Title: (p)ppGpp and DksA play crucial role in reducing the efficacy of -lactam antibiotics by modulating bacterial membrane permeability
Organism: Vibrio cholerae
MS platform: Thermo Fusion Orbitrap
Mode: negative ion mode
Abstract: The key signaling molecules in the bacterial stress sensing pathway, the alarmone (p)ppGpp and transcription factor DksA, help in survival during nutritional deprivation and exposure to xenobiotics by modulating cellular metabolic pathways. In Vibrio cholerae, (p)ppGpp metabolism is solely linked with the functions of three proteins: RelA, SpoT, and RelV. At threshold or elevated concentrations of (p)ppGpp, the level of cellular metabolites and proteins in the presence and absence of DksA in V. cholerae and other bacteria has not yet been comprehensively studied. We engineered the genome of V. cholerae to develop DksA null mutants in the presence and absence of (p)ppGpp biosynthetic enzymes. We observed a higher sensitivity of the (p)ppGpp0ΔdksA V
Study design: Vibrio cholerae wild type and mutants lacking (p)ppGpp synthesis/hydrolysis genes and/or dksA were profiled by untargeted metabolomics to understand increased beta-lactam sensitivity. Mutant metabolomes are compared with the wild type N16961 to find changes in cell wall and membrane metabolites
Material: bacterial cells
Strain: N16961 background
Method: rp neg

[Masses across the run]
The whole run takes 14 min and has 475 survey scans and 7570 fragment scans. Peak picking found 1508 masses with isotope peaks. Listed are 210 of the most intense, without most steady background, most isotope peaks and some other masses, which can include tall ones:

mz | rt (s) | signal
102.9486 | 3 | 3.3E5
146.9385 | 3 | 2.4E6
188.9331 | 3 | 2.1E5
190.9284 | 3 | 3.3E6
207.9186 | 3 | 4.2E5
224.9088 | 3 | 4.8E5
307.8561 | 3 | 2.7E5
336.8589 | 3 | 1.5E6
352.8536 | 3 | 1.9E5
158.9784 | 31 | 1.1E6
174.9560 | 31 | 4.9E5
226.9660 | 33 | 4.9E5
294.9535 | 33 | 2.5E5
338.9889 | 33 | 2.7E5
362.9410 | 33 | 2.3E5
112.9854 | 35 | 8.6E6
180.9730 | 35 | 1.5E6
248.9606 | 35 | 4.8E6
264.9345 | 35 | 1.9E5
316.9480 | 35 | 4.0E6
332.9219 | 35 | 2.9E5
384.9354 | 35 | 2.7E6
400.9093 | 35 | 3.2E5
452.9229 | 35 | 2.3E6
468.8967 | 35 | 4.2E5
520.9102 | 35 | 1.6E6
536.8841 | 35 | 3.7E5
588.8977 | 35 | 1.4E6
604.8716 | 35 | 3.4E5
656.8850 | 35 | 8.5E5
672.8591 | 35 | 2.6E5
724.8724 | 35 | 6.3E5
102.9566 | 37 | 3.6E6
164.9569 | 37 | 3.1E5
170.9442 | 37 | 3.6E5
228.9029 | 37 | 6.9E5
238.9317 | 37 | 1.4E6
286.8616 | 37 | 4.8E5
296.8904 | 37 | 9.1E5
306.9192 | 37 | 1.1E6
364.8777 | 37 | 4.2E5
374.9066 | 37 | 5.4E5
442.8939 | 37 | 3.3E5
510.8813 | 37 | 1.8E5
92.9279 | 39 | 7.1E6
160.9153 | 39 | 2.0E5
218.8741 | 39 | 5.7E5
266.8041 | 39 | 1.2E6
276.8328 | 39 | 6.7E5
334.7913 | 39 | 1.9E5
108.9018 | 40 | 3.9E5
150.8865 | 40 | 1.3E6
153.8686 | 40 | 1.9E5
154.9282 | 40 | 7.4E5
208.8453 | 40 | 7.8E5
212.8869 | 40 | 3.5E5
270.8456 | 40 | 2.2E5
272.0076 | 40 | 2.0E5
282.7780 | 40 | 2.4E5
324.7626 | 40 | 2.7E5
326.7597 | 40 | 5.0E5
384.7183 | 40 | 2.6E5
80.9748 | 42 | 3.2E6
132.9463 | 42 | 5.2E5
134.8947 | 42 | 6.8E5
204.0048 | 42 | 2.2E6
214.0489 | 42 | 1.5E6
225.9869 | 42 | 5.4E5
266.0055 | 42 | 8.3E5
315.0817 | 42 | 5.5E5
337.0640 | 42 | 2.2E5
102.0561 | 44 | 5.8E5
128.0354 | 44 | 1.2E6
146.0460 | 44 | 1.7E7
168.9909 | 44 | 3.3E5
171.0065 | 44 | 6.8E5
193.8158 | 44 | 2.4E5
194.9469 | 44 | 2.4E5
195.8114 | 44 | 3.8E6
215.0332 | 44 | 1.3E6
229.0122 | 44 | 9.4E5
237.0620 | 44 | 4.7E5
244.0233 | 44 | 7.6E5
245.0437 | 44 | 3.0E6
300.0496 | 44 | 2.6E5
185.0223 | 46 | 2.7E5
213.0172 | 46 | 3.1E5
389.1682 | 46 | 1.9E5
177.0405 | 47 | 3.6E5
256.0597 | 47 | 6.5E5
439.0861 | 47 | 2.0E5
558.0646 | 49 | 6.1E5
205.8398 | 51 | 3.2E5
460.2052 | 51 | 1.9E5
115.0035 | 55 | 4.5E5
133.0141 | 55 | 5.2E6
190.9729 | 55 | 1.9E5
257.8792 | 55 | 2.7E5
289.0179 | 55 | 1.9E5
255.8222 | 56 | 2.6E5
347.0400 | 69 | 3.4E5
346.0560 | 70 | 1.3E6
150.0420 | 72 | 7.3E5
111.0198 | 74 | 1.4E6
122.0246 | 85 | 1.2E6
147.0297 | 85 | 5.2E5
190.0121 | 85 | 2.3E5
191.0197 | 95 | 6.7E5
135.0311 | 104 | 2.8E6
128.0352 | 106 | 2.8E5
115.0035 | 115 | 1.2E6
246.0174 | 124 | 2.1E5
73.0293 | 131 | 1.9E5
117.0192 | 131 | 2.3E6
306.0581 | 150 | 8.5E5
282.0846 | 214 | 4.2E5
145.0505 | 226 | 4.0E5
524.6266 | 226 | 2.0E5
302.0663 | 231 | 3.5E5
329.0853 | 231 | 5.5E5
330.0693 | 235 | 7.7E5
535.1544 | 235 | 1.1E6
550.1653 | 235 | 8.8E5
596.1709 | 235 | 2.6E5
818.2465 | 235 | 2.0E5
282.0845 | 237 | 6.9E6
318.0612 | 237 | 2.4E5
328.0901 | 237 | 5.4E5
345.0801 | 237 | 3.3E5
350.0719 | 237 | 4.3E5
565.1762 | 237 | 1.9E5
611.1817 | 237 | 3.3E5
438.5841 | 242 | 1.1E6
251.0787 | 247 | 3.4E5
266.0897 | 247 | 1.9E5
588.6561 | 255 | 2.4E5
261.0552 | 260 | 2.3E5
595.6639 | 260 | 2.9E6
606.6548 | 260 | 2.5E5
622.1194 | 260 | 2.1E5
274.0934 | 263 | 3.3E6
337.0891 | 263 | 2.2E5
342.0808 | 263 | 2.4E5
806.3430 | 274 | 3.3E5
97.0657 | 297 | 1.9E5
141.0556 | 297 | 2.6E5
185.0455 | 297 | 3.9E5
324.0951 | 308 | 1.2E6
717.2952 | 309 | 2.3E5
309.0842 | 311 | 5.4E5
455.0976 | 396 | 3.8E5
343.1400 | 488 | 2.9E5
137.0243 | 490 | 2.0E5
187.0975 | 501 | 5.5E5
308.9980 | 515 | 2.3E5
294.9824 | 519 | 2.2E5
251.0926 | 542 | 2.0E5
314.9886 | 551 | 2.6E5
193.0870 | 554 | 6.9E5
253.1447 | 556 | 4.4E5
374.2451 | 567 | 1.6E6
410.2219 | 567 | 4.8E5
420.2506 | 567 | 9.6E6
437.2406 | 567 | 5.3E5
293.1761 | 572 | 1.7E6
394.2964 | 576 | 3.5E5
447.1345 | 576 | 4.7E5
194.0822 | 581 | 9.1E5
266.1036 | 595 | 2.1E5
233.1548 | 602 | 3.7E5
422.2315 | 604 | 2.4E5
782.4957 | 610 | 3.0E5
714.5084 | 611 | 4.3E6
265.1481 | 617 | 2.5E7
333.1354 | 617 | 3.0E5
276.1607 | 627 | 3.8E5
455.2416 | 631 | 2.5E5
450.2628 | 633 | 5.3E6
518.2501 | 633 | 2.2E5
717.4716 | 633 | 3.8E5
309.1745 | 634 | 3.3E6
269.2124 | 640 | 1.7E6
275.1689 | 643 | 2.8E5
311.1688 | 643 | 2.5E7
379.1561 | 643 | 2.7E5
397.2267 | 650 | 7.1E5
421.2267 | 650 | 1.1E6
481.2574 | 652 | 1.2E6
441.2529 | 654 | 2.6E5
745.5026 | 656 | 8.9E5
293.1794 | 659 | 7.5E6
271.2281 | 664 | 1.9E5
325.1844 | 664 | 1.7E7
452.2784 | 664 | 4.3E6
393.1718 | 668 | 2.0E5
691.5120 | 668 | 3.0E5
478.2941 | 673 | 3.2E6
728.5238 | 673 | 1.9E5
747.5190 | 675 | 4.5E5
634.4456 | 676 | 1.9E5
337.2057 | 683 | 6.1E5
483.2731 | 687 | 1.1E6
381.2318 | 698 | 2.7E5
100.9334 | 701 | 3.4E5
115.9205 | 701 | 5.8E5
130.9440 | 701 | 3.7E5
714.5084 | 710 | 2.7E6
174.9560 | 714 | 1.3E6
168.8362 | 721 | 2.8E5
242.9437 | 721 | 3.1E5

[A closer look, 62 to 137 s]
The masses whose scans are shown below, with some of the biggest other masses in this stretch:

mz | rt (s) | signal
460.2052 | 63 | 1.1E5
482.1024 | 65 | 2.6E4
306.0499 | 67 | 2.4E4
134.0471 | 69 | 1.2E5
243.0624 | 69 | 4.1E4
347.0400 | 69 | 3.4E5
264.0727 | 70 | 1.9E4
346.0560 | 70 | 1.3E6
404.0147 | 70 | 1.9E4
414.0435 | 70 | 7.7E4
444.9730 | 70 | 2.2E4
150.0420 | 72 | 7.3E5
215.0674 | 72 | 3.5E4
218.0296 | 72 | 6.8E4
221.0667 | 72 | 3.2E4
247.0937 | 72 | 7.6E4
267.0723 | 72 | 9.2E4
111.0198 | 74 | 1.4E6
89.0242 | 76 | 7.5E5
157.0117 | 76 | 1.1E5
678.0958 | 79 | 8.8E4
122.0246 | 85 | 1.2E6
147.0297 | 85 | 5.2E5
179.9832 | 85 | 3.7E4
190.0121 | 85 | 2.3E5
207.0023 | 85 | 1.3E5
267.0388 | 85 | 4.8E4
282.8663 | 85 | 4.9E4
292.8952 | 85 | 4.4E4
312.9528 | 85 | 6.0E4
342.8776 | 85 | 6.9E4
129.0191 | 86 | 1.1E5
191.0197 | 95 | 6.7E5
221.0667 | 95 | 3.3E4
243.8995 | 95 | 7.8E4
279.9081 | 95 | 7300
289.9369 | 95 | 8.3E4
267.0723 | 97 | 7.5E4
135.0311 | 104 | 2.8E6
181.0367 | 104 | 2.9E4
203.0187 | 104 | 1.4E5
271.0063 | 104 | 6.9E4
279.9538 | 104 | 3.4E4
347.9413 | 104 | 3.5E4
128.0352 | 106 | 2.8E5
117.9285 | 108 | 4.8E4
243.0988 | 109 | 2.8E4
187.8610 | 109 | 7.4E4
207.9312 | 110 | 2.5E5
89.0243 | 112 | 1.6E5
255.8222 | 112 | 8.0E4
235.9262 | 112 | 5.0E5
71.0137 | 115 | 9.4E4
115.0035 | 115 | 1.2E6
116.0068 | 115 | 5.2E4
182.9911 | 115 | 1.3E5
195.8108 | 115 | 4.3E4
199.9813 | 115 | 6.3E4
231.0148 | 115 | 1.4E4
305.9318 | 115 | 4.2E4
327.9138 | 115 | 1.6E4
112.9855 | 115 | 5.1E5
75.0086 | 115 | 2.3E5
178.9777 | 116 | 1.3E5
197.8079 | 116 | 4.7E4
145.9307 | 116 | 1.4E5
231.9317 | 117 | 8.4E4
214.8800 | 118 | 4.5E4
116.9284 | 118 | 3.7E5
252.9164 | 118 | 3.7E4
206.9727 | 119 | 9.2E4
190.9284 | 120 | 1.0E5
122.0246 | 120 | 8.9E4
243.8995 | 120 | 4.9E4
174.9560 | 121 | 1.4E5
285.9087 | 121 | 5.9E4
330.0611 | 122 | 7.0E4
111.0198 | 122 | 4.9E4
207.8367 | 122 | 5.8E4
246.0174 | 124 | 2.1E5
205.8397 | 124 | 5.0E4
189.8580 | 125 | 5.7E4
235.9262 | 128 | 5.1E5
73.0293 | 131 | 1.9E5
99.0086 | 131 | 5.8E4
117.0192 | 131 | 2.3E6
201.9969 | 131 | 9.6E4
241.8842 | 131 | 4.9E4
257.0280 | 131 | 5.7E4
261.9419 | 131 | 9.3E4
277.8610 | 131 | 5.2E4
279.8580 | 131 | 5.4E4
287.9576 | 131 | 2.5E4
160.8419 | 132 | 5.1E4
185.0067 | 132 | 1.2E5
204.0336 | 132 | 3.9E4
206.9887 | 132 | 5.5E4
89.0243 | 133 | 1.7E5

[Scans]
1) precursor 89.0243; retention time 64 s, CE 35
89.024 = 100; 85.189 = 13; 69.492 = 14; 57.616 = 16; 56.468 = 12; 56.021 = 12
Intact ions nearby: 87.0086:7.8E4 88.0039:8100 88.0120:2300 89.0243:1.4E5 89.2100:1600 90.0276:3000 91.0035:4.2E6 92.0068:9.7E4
Tentative composition C3H5O3-. This scan alone may not settle the call.

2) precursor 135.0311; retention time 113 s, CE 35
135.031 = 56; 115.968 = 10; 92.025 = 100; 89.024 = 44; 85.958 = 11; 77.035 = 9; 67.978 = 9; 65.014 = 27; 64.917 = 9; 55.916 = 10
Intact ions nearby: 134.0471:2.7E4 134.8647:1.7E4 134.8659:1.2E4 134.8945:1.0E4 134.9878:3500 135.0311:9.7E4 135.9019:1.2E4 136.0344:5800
Composition C5H3N4O-; not identified further. Likely class: Imidazopyrimidines. This scan alone may not settle the call.
Assigned peaks: m/z 65.014 C3HN2- loss of C2H2N2O | m/z 92.025 C4H2N3- loss of HNCO | m/z 135.031 C5H3N4O- precursor

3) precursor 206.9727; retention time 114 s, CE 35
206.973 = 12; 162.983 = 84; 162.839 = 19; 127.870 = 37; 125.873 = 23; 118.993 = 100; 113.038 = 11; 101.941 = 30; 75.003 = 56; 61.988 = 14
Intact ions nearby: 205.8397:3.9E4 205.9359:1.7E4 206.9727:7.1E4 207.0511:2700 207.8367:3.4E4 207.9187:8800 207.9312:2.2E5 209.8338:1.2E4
Reads as inorganic or metal-containing ion.

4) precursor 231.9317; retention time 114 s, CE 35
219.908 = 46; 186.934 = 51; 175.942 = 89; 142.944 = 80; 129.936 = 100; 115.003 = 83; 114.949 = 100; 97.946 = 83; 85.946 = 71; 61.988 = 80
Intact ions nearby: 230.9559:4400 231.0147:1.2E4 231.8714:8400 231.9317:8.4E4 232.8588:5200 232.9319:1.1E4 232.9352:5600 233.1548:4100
Reads as inorganic or metal-containing ion.

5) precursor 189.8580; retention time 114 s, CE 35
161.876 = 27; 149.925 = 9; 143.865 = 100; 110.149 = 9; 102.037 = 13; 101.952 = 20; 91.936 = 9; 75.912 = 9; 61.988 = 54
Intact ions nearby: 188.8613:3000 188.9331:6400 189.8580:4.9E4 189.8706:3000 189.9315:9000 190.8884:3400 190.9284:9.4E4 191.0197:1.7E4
Reads as inorganic or metal-containing ion. This scan alone may not settle the call.

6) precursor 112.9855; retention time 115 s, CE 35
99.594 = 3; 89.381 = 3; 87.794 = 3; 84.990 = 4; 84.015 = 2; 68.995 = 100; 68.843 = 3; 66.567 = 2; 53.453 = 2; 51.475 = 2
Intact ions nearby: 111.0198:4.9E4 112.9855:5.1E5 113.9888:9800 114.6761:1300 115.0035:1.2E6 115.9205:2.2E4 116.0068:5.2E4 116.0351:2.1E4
Tentatively Trifluoroacetic acid, O=C(O)C(F)(F)F or a related isomer (C2HF3O2, [M-H]-). Likely class: Carboxylic acids and derivatives.
Candidates for C2HF3O2 [M-H]-, with the chance of each: Trifluoroacetic acid, O=C(O)C(F)(F)F: 48% | other: 52%
Assigned peaks: m/z 68.995 CF3- loss of CO2

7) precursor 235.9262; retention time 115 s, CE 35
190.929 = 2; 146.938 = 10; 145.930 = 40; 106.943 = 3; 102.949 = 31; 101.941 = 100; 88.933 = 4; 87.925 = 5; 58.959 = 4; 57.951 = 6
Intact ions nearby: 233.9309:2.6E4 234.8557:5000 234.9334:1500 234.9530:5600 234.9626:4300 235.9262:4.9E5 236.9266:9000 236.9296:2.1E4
Reads as inorganic or metal-containing ion.

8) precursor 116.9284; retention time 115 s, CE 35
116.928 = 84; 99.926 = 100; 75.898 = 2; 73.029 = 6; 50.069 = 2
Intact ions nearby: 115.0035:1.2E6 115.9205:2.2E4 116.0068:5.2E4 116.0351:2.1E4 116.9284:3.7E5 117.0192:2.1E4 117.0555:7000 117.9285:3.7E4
Reads as inorganic or metal-containing ion.

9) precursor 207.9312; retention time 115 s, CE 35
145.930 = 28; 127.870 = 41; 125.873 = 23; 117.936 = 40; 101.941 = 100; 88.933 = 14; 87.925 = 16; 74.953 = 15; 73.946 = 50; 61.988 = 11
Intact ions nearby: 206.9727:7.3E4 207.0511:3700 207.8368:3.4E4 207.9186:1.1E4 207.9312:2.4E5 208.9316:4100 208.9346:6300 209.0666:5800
Reads as inorganic or metal-containing ion.

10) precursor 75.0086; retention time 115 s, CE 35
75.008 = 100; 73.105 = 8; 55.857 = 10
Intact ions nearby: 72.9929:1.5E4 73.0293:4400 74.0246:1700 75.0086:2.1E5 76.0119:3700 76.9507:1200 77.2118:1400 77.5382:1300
Composition C2H3O3-; not identified further. This scan alone may not settle the call.

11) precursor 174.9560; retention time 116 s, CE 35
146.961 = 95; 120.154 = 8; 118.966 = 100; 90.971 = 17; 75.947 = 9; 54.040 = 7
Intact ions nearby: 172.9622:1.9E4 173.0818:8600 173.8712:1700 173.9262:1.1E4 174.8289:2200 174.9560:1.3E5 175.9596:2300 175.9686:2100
Probably not a sample metabolite as such: calcium adduct ion, CaC3H3O6-.

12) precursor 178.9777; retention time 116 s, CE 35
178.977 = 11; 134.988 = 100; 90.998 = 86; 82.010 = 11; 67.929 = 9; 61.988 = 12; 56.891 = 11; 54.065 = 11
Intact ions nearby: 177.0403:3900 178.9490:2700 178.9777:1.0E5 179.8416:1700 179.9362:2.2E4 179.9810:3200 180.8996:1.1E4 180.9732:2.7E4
Reads as inorganic or metal-containing ion. This scan alone may not settle the call.

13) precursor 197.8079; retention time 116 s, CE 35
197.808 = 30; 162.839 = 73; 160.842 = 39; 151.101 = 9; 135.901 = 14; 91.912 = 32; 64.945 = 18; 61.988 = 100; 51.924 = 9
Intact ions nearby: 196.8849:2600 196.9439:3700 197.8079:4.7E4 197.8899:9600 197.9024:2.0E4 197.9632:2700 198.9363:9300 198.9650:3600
Reads as inorganic or metal-containing ion. This scan alone may not settle the call.

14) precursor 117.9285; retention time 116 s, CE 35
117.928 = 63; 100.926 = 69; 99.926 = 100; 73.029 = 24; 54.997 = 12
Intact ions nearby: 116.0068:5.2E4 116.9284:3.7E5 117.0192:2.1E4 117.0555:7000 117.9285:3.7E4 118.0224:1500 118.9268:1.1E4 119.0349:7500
Reads as inorganic or metal-containing ion.

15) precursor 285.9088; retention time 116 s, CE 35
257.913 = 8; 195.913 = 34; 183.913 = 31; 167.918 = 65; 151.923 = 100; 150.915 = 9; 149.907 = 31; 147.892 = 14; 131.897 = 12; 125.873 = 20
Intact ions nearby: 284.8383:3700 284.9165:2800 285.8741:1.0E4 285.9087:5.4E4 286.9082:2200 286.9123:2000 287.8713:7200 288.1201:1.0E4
Reads as inorganic or metal-containing ion.

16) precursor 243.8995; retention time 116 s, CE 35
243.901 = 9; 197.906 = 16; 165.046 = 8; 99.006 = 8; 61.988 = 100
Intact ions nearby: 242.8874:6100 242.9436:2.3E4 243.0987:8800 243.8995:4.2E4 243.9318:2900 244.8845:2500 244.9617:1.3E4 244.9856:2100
Reads as inorganic or metal-containing ion. This scan alone may not settle the call.

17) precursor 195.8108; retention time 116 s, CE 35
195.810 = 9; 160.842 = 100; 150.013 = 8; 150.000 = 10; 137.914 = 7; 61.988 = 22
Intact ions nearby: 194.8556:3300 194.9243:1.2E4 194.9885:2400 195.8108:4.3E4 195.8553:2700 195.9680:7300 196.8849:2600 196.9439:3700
Reads as inorganic or metal-containing ion. This scan alone may not settle the call.

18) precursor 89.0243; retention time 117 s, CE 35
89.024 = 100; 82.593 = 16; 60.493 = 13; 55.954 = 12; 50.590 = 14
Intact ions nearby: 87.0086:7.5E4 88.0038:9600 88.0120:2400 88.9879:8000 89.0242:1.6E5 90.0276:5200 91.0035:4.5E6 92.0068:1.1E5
Composition C3H5O3-; not identified further. This scan alone may not settle the call.

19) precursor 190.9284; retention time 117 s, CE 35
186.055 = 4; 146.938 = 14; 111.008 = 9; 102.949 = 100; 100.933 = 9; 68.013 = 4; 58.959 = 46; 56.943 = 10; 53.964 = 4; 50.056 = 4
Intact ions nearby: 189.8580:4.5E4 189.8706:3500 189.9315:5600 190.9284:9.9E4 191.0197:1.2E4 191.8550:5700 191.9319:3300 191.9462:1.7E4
Reads as inorganic or metal-containing ion.

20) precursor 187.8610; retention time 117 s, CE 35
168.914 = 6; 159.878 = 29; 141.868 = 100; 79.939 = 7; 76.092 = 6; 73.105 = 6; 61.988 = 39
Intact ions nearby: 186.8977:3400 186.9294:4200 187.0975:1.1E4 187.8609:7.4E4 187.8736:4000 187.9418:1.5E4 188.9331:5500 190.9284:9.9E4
Reads as inorganic or metal-containing ion. This scan alone may not settle the call.

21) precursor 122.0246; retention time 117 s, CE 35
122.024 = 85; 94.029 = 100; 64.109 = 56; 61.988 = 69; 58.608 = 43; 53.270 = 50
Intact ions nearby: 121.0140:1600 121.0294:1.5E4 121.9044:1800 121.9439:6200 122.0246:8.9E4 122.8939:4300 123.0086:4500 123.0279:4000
Tentative composition C6H4NO2-. Some main peaks are unassigned, so the spectrum may be mixed.

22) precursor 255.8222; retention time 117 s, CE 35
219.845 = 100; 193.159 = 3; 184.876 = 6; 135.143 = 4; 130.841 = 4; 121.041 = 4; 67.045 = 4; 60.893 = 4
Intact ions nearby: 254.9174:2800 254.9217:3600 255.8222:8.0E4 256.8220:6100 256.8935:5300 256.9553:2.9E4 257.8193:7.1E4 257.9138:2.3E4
Reads as inorganic or metal-containing ion.

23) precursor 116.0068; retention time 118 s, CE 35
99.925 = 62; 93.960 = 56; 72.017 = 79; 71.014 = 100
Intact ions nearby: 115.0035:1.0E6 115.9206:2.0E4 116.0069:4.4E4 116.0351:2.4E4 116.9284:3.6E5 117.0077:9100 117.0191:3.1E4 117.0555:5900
Composition C4H3O4-; not identified further. What was isolated is the M+1 isotope of that ion. The spectrum may be mixed.

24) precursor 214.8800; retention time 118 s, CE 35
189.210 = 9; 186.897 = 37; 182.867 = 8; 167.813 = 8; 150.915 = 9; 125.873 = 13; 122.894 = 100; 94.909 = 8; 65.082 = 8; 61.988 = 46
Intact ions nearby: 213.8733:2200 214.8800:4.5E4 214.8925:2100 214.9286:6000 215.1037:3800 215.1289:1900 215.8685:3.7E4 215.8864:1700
Reads as inorganic or metal-containing ion. This scan alone may not settle the call.

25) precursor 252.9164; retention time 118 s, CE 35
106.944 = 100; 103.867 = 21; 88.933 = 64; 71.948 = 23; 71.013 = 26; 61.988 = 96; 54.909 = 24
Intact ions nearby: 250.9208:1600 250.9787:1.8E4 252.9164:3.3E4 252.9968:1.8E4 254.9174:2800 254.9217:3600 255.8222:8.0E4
Reads as inorganic or metal-containing ion. This scan alone may not settle the call.

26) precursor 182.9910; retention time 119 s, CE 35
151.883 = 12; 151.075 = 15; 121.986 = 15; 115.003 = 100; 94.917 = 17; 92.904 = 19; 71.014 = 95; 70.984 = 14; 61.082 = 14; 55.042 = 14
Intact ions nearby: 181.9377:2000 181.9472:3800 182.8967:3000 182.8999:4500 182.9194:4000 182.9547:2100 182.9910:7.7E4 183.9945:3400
Tentatively Fumaric acid, O=C(O)C=CC(=O)O (C4H4O4, [M-H+HCOONa]-). Another ion of the same compound would help confirm this.
Assigned peaks: m/z 71.014 C3H3O2- loss of C2HNaO4 | m/z 115.003 C4H3O4- loss of CHNaO2

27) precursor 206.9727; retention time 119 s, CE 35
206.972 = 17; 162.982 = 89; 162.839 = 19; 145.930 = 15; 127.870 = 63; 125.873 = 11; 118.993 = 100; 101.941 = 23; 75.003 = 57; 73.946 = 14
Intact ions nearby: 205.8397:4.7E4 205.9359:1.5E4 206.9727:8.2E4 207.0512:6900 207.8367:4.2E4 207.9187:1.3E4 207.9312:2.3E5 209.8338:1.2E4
Reads as inorganic or metal-containing ion.

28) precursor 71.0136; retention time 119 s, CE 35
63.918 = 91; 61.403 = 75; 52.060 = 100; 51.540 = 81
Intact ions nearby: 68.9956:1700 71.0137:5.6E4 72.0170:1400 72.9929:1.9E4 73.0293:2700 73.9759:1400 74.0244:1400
Elutes with scan 26, whose fragments include this mass, so it may be a piece broken off in the ion source. From this scan alone: Tentative composition C3H3O2-. Possibly formed in the source. Some main peaks are unassigned, so the spectrum may be mixed.

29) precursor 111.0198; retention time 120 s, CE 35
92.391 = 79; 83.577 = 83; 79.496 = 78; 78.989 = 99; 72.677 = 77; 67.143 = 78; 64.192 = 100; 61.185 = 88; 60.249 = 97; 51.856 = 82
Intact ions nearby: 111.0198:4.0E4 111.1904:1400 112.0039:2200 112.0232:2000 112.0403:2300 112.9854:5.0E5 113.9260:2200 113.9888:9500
Tentative composition C4H3N2O2-. Possibly formed in the source. Some main peaks are unassigned, so the spectrum may be mixed.

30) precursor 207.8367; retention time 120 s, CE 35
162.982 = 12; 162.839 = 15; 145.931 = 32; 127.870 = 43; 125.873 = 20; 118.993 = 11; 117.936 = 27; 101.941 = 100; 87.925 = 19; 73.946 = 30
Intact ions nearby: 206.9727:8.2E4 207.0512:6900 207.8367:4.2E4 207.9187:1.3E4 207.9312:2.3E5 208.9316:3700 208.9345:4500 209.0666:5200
Reads as inorganic or metal-containing ion. The spectrum may be mixed.

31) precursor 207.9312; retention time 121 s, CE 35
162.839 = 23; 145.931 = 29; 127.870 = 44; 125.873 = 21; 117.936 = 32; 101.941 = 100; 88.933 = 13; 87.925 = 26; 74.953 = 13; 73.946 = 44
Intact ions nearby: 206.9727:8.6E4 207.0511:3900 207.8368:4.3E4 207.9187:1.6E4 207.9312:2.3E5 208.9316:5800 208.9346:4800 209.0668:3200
Reads as inorganic or metal-containing ion.

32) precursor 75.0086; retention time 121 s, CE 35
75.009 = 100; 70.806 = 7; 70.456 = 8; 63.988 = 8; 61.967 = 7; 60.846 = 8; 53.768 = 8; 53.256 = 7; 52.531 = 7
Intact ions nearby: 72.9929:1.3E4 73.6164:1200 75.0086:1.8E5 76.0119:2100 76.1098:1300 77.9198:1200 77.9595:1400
Composition C2H3O3-; not identified further. This scan alone may not settle the call.

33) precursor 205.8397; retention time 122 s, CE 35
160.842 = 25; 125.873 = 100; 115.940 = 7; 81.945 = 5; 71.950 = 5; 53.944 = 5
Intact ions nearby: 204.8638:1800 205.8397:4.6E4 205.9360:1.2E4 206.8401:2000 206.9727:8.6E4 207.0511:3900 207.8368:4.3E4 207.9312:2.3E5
Reads as inorganic or metal-containing ion.

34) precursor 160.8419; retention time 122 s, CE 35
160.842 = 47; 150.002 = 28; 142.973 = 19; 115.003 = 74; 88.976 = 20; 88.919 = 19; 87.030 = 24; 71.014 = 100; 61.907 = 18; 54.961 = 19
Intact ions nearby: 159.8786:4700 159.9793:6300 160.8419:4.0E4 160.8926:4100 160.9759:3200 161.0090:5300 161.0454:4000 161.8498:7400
Unassigned.

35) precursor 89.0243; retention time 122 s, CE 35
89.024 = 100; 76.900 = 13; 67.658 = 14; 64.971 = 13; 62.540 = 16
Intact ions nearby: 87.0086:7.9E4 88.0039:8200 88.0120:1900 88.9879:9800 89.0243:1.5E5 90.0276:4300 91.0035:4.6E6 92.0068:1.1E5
Composition C3H5O3-; not identified further. This scan alone may not settle the call.

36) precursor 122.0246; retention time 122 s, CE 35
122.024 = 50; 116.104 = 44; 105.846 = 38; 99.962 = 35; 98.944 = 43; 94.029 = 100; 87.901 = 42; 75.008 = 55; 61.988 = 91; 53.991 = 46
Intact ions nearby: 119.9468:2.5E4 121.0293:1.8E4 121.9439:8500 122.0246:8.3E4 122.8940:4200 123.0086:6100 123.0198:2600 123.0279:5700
Tentative composition C6H4NO2-. This scan alone may not settle the call. Some main peaks are unassigned, so the spectrum may be mixed.

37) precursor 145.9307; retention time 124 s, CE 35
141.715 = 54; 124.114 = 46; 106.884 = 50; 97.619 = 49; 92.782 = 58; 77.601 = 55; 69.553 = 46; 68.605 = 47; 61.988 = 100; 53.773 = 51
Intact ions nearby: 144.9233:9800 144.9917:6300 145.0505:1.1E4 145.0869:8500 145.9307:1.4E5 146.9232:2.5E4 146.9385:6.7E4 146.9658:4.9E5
Reads as inorganic or metal-containing ion. This scan alone may not settle the call.

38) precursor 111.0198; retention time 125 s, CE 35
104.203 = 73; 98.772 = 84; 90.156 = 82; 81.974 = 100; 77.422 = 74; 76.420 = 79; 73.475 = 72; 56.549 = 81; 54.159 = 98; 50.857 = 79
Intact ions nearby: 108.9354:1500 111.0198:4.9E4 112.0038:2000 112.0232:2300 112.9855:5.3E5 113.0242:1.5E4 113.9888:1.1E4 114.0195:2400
Tentative composition C4H3N2O2-. Possibly formed in the source. Some main peaks are unassigned, so the spectrum may be mixed.

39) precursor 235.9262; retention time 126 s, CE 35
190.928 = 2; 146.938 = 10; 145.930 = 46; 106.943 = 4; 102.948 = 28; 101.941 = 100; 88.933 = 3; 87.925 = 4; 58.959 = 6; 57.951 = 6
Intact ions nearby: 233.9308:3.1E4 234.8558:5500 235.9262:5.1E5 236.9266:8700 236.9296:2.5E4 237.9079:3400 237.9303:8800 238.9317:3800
Reads as inorganic or metal-containing ion.

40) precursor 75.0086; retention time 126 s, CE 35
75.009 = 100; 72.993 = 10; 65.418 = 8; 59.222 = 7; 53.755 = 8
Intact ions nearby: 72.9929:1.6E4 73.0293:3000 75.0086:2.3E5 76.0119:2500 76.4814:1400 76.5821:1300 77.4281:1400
Composition C2H3O3-; not identified further. This scan alone may not settle the call.

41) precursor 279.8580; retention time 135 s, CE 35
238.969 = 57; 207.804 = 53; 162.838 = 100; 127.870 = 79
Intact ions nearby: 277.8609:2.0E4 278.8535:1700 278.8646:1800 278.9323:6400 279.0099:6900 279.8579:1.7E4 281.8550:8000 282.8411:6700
Reads as inorganic or metal-containing ion.

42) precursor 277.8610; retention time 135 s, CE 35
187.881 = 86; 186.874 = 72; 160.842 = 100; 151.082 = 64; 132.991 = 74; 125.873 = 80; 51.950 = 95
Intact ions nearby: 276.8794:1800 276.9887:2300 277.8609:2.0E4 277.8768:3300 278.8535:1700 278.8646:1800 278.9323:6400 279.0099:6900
Reads as inorganic or metal-containing ion.

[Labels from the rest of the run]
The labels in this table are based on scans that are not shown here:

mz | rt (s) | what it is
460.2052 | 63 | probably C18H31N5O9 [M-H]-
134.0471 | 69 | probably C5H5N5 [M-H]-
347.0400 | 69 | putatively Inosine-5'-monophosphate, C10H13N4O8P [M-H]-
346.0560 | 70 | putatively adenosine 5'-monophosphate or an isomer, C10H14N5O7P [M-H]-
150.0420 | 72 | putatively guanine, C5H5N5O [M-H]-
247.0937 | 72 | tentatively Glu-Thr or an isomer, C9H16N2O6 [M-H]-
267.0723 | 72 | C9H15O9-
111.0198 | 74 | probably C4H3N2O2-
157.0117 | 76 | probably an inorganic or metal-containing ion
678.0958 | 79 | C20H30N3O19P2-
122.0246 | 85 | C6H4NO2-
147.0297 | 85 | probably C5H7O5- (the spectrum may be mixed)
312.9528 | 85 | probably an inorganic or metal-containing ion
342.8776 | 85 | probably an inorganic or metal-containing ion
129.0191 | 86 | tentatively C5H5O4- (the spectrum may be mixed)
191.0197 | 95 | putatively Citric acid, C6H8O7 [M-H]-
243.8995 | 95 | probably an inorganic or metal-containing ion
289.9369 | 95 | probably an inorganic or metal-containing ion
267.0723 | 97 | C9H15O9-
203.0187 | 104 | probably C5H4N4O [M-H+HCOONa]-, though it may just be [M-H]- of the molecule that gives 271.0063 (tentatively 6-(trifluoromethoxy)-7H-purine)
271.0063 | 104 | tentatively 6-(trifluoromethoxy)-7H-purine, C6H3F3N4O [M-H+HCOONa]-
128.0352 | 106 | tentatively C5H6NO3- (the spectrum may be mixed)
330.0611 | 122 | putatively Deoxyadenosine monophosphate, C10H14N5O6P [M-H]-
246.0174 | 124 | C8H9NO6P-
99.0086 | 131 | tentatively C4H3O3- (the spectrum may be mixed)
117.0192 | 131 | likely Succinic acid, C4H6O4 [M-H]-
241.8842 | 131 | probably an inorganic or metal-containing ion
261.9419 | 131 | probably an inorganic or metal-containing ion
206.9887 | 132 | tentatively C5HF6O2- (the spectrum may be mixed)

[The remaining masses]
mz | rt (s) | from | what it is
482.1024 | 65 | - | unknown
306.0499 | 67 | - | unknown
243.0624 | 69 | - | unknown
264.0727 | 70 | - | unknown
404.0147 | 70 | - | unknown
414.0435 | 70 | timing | probably [M-H+HCOONa]- of the molecule that gives 346.0560 (putatively adenosine 5'-monophosphate or an isomer)
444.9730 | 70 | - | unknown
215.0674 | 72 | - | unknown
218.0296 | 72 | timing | probably [M-H+HCOONa]- of the molecule that gives 150.0420 (putatively guanine)
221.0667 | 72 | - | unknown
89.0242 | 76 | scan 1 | tentatively C3H5O3-
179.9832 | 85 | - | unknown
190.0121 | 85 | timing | probably [M-H+HCOONa]- of the molecule that gives 122.0246 (C6H5NO2)
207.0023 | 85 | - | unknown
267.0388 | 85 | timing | probably [2M+Na-2H]- of the molecule that gives 122.0246 (C6H5NO2)
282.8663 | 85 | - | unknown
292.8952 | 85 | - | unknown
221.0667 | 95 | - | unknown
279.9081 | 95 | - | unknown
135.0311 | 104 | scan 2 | probably C5H3N4O-, which with 181.0367 fits [M-H]- of C5H4N4O
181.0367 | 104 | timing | probably [M+HCOO]- of the molecule that gives 135.0311 (C5H4N4O)
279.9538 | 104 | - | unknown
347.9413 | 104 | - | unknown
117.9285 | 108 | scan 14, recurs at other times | probably an inorganic or metal-containing ion (perhaps background, or a peak's tail)
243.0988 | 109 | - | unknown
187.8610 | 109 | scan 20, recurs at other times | probably an inorganic or metal-containing ion (perhaps background, or a peak's tail)
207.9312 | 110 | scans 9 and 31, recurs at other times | probably an inorganic or metal-containing ion (perhaps background, or a peak's tail)
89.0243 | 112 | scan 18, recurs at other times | probably C3H5O3- (perhaps background, or a peak's tail)
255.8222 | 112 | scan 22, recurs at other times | probably an inorganic or metal-containing ion (perhaps background, or a peak's tail)
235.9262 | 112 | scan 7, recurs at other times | probably an inorganic or metal-containing ion (perhaps background, or a peak's tail)
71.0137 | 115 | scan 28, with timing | C3H3O2-, probably an in-source fragment of the molecule that gives 182.9911 (tentatively Fumaric acid)
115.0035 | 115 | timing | probably [M-H]- of the molecule that gives 182.9911 (tentatively Fumaric acid)
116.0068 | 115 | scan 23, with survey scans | probably an isotope peak of 115.0035
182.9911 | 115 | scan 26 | tentatively Fumaric acid, C4H4O4 [M-H+HCOONa]-
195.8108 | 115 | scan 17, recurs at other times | probably an inorganic or metal-containing ion (perhaps background, or a peak's tail)
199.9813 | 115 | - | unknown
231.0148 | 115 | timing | probably [2M-H]- of the molecule that gives 182.9911 (tentatively Fumaric acid)
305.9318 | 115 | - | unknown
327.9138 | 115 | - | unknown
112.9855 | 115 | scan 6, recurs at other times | tentatively Trifluoroacetic acid or an isomer, C2HF3O2 [M-H]-, usually a lab contaminant (perhaps background, or a peak's tail)
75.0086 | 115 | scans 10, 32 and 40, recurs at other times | probably C2H3O3- (perhaps background, or a peak's tail)
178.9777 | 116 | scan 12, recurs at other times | probably an inorganic or metal-containing ion (perhaps background, or a peak's tail)
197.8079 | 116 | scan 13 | probably an inorganic or metal-containing ion
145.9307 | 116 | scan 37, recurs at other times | probably an inorganic or metal-containing ion (perhaps background, or a peak's tail)
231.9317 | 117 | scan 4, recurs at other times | probably an inorganic or metal-containing ion (perhaps background, or a peak's tail)
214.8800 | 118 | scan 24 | probably an inorganic or metal-containing ion
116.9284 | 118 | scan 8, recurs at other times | probably an inorganic or metal-containing ion (perhaps background, or a peak's tail)
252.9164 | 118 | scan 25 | probably an inorganic or metal-containing ion
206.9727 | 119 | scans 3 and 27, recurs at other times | probably an inorganic or metal-containing ion (perhaps background, or a peak's tail)
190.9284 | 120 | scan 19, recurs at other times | probably an inorganic or metal-containing ion (perhaps background, or a peak's tail)
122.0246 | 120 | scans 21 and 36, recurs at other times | tentatively C6H4NO2- (the spectrum may be mixed) (perhaps background, or a peak's tail)
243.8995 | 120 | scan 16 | probably an inorganic or metal-containing ion
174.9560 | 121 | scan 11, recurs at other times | probably a calcium adduct ion (perhaps background, or a peak's tail)
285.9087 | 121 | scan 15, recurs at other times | probably an inorganic or metal-containing ion (perhaps background, or a peak's tail)
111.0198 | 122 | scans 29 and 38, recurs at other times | tentatively C4H3N2O2- (the spectrum may be mixed) (perhaps background, or a peak's tail)
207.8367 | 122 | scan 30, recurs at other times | probably an inorganic or metal-containing ion (perhaps background, or a peak's tail)
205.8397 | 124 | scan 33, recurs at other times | probably an inorganic or metal-containing ion (perhaps background, or a peak's tail)
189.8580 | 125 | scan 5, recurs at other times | probably an inorganic or metal-containing ion (perhaps background, or a peak's tail)
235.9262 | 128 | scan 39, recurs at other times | probably an inorganic or metal-containing ion (perhaps background, or a peak's tail)
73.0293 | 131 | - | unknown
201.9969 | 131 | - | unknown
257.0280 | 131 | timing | probably [2M+Na-2H]- of the molecule that gives 117.0192 (likely Succinic acid)
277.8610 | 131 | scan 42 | probably an inorganic or metal-containing ion
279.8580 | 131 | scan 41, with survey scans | probably an isotope peak of 277.8610
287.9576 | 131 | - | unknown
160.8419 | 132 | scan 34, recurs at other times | unknown (perhaps background, or a peak's tail)
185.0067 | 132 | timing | probably [M-H+HCOONa]- of the molecule that gives 117.0192 (likely Succinic acid)
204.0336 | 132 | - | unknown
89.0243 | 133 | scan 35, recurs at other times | probably C3H5O3- (perhaps background, or a peak's tail)

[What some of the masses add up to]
- At 70 s, 2 masses probably come from one molecule, putatively adenosine 5'-monophosphate or an isomer (C10H14N5O7P): 346.0560 [M-H]- and 414.0435 [M-H+HCOONa]-.
- At 72 s, 2 masses probably come from one molecule, putatively guanine (C5H5N5O): 150.0420 [M-H]- and 218.0296 [M-H+HCOONa]-.
- At 85 s, 3 masses probably come from one molecule, C6H5NO2: 122.0246 [M-H]-, 190.0121 [M-H+HCOONa]- and 267.0388 [2M+Na-2H]-.
- At 104 s, 2 masses probably come from one molecule, C5H4N4O: 135.0311 [M-H]- and 181.0367 [M+HCOO]-.
- At 115 s, 4 masses probably come from one molecule, tentatively Fumaric acid (C4H4O4): 182.9911 [M-H+HCOONa]-, 115.0035 [M-H]-, 231.0148 [2M-H]- and 71.0137 fragment.
- At 131 s, 3 masses probably come from one molecule, likely Succinic acid (C4H6O4): 117.0192 [M-H]-, 185.0067 [M-H+HCOONa]- and 257.0280 [2M+Na-2H]-.